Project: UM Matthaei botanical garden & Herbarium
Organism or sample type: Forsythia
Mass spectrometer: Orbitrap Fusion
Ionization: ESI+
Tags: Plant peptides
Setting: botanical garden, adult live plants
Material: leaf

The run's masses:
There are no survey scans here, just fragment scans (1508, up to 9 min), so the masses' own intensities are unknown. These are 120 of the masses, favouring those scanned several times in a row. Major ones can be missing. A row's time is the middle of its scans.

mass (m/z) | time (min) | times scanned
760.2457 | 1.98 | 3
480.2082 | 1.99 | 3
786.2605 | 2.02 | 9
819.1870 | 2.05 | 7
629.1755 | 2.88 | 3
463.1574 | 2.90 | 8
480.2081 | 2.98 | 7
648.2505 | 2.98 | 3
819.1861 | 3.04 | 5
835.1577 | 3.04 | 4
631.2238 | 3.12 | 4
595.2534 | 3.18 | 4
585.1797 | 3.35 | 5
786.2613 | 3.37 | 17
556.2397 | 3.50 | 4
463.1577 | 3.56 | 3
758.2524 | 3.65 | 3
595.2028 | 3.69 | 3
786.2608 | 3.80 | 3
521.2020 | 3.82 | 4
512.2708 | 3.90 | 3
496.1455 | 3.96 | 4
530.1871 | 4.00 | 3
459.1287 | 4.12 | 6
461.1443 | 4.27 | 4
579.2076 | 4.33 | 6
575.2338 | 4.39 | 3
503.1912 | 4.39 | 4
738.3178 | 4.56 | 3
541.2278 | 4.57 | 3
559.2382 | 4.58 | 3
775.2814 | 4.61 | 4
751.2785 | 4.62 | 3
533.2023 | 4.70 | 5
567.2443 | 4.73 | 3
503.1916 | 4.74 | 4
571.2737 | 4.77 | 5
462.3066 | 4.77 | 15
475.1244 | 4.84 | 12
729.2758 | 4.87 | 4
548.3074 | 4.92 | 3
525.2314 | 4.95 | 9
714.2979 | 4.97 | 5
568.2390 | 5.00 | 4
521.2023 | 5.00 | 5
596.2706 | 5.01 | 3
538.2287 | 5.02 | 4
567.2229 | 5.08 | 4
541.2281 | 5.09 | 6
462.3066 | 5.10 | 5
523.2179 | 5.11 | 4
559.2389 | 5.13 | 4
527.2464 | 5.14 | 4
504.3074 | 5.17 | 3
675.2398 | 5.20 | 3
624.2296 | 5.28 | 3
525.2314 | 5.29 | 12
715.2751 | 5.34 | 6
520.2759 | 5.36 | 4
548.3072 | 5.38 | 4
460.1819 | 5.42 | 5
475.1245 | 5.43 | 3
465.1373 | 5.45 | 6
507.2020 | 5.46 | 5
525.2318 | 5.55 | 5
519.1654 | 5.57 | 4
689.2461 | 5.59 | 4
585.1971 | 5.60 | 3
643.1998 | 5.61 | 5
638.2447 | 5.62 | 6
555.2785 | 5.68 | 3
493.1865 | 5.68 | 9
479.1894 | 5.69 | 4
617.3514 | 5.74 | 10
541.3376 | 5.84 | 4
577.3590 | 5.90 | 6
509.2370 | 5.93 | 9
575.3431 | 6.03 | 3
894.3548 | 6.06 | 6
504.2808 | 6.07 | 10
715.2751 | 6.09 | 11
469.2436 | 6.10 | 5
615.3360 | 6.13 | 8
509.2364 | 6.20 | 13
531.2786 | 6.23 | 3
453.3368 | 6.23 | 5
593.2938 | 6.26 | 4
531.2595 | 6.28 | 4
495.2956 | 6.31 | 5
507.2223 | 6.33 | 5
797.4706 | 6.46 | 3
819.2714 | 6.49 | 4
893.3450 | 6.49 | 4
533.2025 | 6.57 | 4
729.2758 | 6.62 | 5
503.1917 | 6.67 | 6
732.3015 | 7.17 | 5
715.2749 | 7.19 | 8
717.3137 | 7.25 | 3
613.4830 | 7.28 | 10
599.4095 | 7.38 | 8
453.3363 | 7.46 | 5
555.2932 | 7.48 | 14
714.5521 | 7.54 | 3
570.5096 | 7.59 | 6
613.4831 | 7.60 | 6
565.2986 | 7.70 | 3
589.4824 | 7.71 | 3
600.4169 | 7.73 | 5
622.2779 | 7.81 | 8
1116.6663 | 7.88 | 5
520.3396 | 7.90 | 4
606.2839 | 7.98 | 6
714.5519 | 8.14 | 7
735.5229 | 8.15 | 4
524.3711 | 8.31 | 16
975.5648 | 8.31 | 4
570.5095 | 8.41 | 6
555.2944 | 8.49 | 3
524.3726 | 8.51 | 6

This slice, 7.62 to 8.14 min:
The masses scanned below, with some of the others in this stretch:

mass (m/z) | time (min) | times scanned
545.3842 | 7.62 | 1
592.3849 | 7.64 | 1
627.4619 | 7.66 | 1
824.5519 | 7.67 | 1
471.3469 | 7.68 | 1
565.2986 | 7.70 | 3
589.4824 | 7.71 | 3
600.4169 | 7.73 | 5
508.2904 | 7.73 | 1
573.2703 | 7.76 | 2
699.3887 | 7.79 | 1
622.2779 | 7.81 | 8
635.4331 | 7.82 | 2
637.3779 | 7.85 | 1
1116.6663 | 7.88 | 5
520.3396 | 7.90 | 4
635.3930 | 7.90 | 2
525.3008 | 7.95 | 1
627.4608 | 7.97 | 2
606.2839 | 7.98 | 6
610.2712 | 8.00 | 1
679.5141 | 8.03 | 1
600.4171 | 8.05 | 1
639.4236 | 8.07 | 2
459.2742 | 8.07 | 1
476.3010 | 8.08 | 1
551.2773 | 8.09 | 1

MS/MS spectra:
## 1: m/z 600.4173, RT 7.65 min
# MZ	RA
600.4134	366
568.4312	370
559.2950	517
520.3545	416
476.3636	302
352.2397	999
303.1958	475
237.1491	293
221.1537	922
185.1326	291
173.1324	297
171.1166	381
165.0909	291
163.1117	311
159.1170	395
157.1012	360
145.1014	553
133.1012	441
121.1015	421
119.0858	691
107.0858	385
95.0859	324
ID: Small ions: 173.1324 C13H17+, 159.1170 C12H15+, 157.1012 C12H13+, 145.1014 C11H13+, 133.1012 C10H13+, 121.1015 C9H13+, 119.0858 C9H11+, 107.0858 C8H11+, 95.0859 C7H11+. No formula scored well. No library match.

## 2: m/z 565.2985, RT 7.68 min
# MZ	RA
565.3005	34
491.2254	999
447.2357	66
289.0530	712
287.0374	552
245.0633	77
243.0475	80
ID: Tentative composition C28H46NaO10+. (p = 0.51).
Annotated peaks:
  243.0475 C8H12NaO7+
  245.0633 C8H14NaO7+
  287.0374 C9H12NaO9+
  289.0530 C9H14NaO9+
  447.2357 C23H36NaO7+
  491.2254 C24H36NaO9+ loss of C4H10O
  565.3005 C28H46NaO10+ (precursor)

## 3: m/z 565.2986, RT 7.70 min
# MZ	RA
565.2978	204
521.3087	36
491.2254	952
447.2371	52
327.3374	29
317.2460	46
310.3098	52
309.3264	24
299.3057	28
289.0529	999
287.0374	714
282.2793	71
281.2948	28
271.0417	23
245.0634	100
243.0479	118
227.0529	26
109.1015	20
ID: Tentative composition C28H46NaO10+. (p = 0.51).
Annotated peaks:
  243.0479 C8H12NaO7+
  245.0634 C8H14NaO7+
  287.0374 C9H12NaO9+
  289.0529 C9H14NaO9+
  317.2460 C19H34NaO2+
  447.2371 C23H36NaO7+
  491.2254 C24H36NaO9+ loss of C4H10O
  565.2978 C28H46NaO10+ (precursor)

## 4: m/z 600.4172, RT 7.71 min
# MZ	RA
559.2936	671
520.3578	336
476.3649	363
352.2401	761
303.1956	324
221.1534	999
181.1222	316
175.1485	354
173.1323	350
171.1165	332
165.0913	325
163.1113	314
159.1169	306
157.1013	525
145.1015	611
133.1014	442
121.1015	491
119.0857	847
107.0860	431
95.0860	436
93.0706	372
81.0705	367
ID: Small ions: 159.1169 C12H15+, 157.1013 C12H13+, 145.1015 C11H13+, 133.1014 C10H13+, 121.1015 C9H13+, 119.0857 C9H11+, 107.0860 C8H11+, 95.0860 C7H11+, 93.0706 C7H9+, 81.0705 C6H9+. No formula scored well. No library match.

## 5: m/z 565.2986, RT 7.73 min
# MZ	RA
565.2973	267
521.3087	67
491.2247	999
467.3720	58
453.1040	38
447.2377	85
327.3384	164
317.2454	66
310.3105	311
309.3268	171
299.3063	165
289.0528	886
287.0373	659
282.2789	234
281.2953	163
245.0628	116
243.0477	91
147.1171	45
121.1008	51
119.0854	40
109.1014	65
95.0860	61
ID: Tentative composition C28H46NaO10+.

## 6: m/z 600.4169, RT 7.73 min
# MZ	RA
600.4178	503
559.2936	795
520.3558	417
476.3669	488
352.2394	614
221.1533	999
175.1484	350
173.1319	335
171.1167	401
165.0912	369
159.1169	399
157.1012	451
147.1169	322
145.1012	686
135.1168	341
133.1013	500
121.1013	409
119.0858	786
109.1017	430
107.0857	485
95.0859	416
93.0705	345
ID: Small ions: 171.1167 C13H15+, 159.1169 C12H15+, 157.1012 C12H13+, 147.1169 C11H15+, 145.1012 C11H13+, 135.1168 C10H15+, 133.1013 C10H13+, 121.1013 C9H13+, 119.0858 C9H11+, 109.1017 C8H13+, 107.0857 C8H11+, 95.0859 C7H11+, 93.0705 C7H9+. No formula scored well. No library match.

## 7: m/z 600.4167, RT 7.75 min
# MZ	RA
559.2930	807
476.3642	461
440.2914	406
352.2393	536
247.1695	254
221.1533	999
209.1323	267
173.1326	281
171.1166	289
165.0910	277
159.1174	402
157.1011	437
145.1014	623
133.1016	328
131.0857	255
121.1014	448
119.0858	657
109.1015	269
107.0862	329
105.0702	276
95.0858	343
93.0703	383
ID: Small ions: 173.1326 C13H17+, 159.1174 C12H15+, 157.1011 C12H13+, 145.1014 C11H13+, 133.1016 C10H13+, 131.0857 C10H11+, 121.1014 C9H13+, 119.0858 C9H11+, 109.1015 C8H13+, 107.0862 C8H11+, 105.0702 C8H9+, 95.0858 C7H11+, 93.0703 C7H9+. No formula scored well. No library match.

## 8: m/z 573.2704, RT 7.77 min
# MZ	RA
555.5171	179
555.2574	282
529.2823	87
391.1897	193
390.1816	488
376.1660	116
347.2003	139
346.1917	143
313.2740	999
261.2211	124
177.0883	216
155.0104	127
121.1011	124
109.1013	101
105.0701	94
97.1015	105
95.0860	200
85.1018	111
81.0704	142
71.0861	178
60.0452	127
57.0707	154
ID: Ion C32H37N4O6+, likely [M+H]+ of C32H36N4O6; structure open. This scan alone may not settle the call. (p = 0.72).
Annotated peaks:
  57.0707 C4H9+
  60.0452 C2H6NO+
  71.0861 C5H11+
  81.0704 C6H9+
  85.1018 C6H13+
  95.0860 C7H11+
  97.1015 C7H13+
  105.0701 C8H9+
  109.1013 C8H13+
  121.1011 C9H13+
  177.0883 C6H13N2O4+
  346.1917 C22H24N3O+
  376.1660 C22H22N3O3+
  390.1816 C23H24N3O3+
  391.1897 C23H25N3O3+•
  529.2823 C31H37N4O4+ loss of CO2

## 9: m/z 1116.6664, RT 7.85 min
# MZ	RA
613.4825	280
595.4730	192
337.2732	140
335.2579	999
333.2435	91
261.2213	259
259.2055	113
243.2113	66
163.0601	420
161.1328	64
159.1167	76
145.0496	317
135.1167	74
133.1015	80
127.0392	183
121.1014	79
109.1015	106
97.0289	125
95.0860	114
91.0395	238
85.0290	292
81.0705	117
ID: Small ions: 161.1328 C12H17+, 159.1167 C12H15+, 135.1167 C10H15+, 133.1015 C10H13+, 127.0392 C6H7O3+, 121.1014 C9H13+, 109.1015 C8H13+, 97.0289 C5H5O2+, 95.0860 C7H11+, 91.0395 C3H7O3+, 85.0290 C4H5O2+, 81.0705 C6H9+. No formula scored well. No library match.

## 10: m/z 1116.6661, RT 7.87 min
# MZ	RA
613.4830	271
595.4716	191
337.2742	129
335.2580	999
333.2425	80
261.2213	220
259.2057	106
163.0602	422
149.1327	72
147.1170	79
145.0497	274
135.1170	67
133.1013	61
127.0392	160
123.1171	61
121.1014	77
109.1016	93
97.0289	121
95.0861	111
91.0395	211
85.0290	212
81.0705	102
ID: Small ions: 149.1327 C11H17+, 147.1170 C11H15+, 135.1170 C10H15+, 133.1013 C10H13+, 127.0392 C6H7O3+, 123.1171 C9H15+, 121.1014 C9H13+, 109.1016 C8H13+, 97.0289 C5H5O2+, 95.0861 C7H11+, 91.0395 C3H7O3+, 85.0290 C4H5O2+, 81.0705 C6H9+. No formula scored well. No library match.

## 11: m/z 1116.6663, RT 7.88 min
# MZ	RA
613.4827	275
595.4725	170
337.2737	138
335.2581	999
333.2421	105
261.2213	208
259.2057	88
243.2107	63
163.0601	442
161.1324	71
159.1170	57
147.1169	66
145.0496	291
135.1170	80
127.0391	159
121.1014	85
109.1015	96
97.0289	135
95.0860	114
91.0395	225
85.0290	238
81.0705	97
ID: Small ions: 161.1324 C12H17+, 159.1170 C12H15+, 147.1169 C11H15+, 135.1170 C10H15+, 127.0391 C6H7O3+, 121.1014 C9H13+, 109.1015 C8H13+, 97.0289 C5H5O2+, 95.0860 C7H11+, 91.0395 C3H7O3+, 85.0290 C4H5O2+, 81.0705 C6H9+. No formula scored well. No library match.

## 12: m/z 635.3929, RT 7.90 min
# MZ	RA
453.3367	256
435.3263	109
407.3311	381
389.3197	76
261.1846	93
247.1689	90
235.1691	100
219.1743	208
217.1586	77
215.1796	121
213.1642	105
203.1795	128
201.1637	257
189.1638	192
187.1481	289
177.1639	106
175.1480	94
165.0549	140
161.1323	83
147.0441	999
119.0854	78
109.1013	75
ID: Ion C39H55O7+, likely [M+H]+ of C39H54O7; structure open. (p = 0.95).
Annotated peaks:
  109.1013 C8H13+
  119.0854 C9H11+
  147.0441 C9H7O2+
  161.1323 C12H17+
  165.0549 C9H9O3+
  175.1480 C13H19+
  177.1639 C13H21+
  187.1481 C14H19+
  189.1638 C14H21+
  201.1637 C15H21+
  203.1795 C15H23+
  213.1642 C16H21+
  215.1796 C16H23+
  217.1586 C15H21O+
  219.1743 C15H23O+
  235.1691 C15H23O2+
  407.3311 C29H43O+
  435.3263 C30H43O2+
  453.3367 C30H45O3+

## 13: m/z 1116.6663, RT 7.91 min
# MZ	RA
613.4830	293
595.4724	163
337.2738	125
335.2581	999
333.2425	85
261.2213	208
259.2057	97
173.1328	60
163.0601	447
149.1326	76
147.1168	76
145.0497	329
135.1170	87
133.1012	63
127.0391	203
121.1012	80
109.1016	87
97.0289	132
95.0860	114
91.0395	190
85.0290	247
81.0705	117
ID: Small ions: 173.1328 C13H17+, 149.1326 C11H17+, 147.1168 C11H15+, 135.1170 C10H15+, 133.1012 C10H13+, 127.0391 C6H7O3+, 121.1012 C9H13+, 109.1016 C8H13+, 97.0289 C5H5O2+, 95.0860 C7H11+, 91.0395 C3H7O3+, 85.0290 C4H5O2+, 81.0705 C6H9+. No formula scored well. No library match.

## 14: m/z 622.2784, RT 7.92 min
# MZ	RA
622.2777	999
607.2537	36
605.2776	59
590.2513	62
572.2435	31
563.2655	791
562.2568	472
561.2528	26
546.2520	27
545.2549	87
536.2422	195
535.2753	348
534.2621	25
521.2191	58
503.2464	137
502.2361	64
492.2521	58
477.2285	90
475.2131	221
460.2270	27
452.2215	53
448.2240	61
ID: Ranked ion formulas (unconfirmed): C36H41NNaO7+, score 0.13. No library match.

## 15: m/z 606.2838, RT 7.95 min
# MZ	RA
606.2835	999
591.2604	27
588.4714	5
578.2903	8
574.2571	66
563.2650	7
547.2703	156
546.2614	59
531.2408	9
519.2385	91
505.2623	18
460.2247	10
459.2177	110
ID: Ranked ion formulas (unconfirmed): C31H45NO9P+, score 0.14. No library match.

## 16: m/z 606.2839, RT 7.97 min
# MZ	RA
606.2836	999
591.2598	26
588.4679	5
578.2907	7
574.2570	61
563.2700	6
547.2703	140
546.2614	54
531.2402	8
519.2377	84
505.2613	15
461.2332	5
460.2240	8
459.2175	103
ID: Ranked ion formulas (unconfirmed): C31H45NO9P+, score 0.16. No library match.

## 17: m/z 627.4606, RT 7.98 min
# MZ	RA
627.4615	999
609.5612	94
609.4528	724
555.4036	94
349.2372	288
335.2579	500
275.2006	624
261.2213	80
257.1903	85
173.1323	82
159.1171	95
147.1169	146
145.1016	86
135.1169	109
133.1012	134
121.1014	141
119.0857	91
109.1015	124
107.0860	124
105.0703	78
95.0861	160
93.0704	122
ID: Tentative composition C39H63O6+. (p = 0.76).
Annotated peaks:
  93.0704 C7H9+
  95.0861 C7H11+
  105.0703 C8H9+
  107.0860 C8H11+
  109.1015 C8H13+
  119.0857 C9H11+
  121.1014 C9H13+
  133.1012 C10H13+
  135.1169 C10H15+
  145.1016 C11H13+
  147.1169 C11H15+
  159.1171 C12H15+
  173.1323 C13H17+
  257.1903 C18H25O+
  261.2213 C18H29O+
  275.2006 C18H27O2+
  335.2579 C21H35O3+
  349.2372 C21H33O4+
  609.4528 C39H61O5+ loss of H2O
  627.4615 C39H63O6+ (precursor)

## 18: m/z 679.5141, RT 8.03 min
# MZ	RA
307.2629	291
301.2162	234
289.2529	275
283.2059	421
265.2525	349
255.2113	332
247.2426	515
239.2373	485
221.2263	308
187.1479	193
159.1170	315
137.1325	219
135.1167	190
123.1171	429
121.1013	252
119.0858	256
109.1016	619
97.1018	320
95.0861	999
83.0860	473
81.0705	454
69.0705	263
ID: Ranked ion formulas (unconfirmed): C40H71O8+, score 0.85. If right, neutral C40H70O8, [M+H]+. Assuming C40H71O8+: peaks explained: 307.2629 C20H35O2+, 301.2162 C20H29O2+, 289.2529 C20H33O+, 283.2059 C20H27O+, 265.2525 C18H33O+, 255.2113 C19H27+, 247.2426 C18H31+, 239.2373 C16H31O+, 221.2263 C16H29+, 187.1479 C14H19+, 159.1170 C12H15+, 137.1325 C10H17+, 135.1167 C10H15+, 123.1171 C9H15+, 121.1013 C9H13+, 119.0858 C9H11+, 109.1016 C8H13+, 97.1018 C7H13+, 95.0861 C7H11+, 83.0860 C6H11+, 81.0705 C6H9+, 69.0705 C5H9+. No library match.

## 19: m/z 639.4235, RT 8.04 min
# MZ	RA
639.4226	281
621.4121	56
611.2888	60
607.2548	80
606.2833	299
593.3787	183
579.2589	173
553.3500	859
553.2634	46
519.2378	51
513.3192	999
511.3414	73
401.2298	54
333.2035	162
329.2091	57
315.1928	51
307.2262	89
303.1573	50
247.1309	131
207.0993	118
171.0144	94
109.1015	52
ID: Tentative composition C37H60NaO7+. (p = 0.60).
Annotated peaks:
  109.1015 C8H13+
  207.0993 C10H16NaO3+
  247.1309 C13H20NaO3+
  303.1573 C16H24NaO4+
  307.2262 C17H32NaO3+
  315.1928 C18H28NaO3+
  329.2091 C19H30NaO3+
  333.2035 C18H30NaO4+
  401.2298 C22H34NaO5+
  513.3192 C29H46NaO6+
  553.3500 C32H50NaO6+ loss of C5H10O
  621.4121 C37H58NaO6+ loss of H2O
  639.4226 C37H60NaO7+ (precursor)

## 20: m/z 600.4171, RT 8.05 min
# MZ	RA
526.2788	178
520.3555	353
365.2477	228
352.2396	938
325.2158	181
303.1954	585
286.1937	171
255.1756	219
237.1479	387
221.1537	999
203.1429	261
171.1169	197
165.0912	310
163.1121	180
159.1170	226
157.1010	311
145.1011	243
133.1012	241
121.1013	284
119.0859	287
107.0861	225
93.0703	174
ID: Small ions: 171.1169 C13H15+, 163.1121 C11H15O+, 159.1170 C12H15+, 145.1011 C11H13+, 133.1012 C10H13+, 121.1013 C9H13+, 119.0859 C9H11+, 107.0861 C8H11+, 93.0703 C7H9+. No formula scored well. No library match.

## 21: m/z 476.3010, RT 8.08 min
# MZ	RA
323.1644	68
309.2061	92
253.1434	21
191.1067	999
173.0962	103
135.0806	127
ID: [M+NH4]+ of C27H38O6, probably CCCCOCCOCC(O)COc1ccc(C(C)(C)c2ccc(OCC3CO3)cc2)cc1. (p = 0.78). Class: Benzene and substituted derivatives.
Annotated peaks:
  135.0806 C9H11O+
  173.0962 C12H13O+
  191.1067 C12H15O2+ from *C(C)(C)c1ccc(OCC2CO2)cc1
  309.2061 C18H29O4+ from *C(C)(C)c1ccc(OCC(O)COCCOCCCC)cc1
Ranked candidates for C27H38O6 [M+NH4]+:
  CCCCOCCOCC(O)COc1ccc(C(C)(C)c2ccc(OCC3CO3)cc2)cc1, p=0.78
  not listed, p=0.22

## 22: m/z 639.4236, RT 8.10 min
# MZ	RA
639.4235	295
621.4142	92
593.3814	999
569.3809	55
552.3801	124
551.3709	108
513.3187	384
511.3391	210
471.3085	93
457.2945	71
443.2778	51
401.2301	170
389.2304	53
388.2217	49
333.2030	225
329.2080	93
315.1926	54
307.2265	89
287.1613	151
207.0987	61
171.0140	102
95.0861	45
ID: Mass differences fit C2H6O to 593.3814. Ranked ion formulas (unconfirmed): C34H59N2O9+, score 0.24. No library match.

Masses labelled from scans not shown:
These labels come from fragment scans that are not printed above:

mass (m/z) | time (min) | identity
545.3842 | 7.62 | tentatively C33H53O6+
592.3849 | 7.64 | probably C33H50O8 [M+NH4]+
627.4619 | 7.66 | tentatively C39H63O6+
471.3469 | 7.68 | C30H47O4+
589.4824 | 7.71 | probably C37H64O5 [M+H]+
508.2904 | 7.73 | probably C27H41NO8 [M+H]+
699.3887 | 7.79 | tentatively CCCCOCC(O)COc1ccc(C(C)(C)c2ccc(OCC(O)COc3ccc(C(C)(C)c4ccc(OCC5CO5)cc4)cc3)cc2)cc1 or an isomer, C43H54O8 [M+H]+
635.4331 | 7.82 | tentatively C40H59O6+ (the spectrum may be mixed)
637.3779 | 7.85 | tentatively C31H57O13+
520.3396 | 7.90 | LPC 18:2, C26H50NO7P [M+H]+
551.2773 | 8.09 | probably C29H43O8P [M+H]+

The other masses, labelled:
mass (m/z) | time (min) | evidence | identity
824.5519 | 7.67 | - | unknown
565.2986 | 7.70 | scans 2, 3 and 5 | tentatively C28H46NaO10+
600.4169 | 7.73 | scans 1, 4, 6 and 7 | unknown
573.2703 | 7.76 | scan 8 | probably C32H36N4O6 [M+H]+
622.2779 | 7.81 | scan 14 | unknown
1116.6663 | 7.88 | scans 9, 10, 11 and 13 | unknown
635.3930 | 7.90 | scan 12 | probably C39H54O7 [M+H]+
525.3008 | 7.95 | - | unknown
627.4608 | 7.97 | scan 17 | tentatively C39H63O6+
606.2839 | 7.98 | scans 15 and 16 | unknown
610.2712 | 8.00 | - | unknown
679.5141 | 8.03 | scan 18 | unknown
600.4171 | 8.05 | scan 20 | unknown
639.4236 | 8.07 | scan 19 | tentatively C37H60NaO7+
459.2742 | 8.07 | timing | probably [M+H]+ of the molecule that gives 476.3010 (C27H38O6), usually a lab contaminant
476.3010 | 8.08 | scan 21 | likely CCCCOCCOCC(O)COc1ccc(C(C)(C)c2ccc(OCC3CO3)cc2)cc1, C27H38O6 [M+NH4]+, usually a lab contaminant

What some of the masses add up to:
- At 8.08 min, 2 masses probably come from one molecule, likely CCCCOCCOCC(O)COc1ccc(C(C)(C)c2ccc(OCC3CO3)cc2)cc1 (C27H38O6), usually a lab contaminant: 476.3010 [M+NH4]+ and 459.2742 [M+H]+.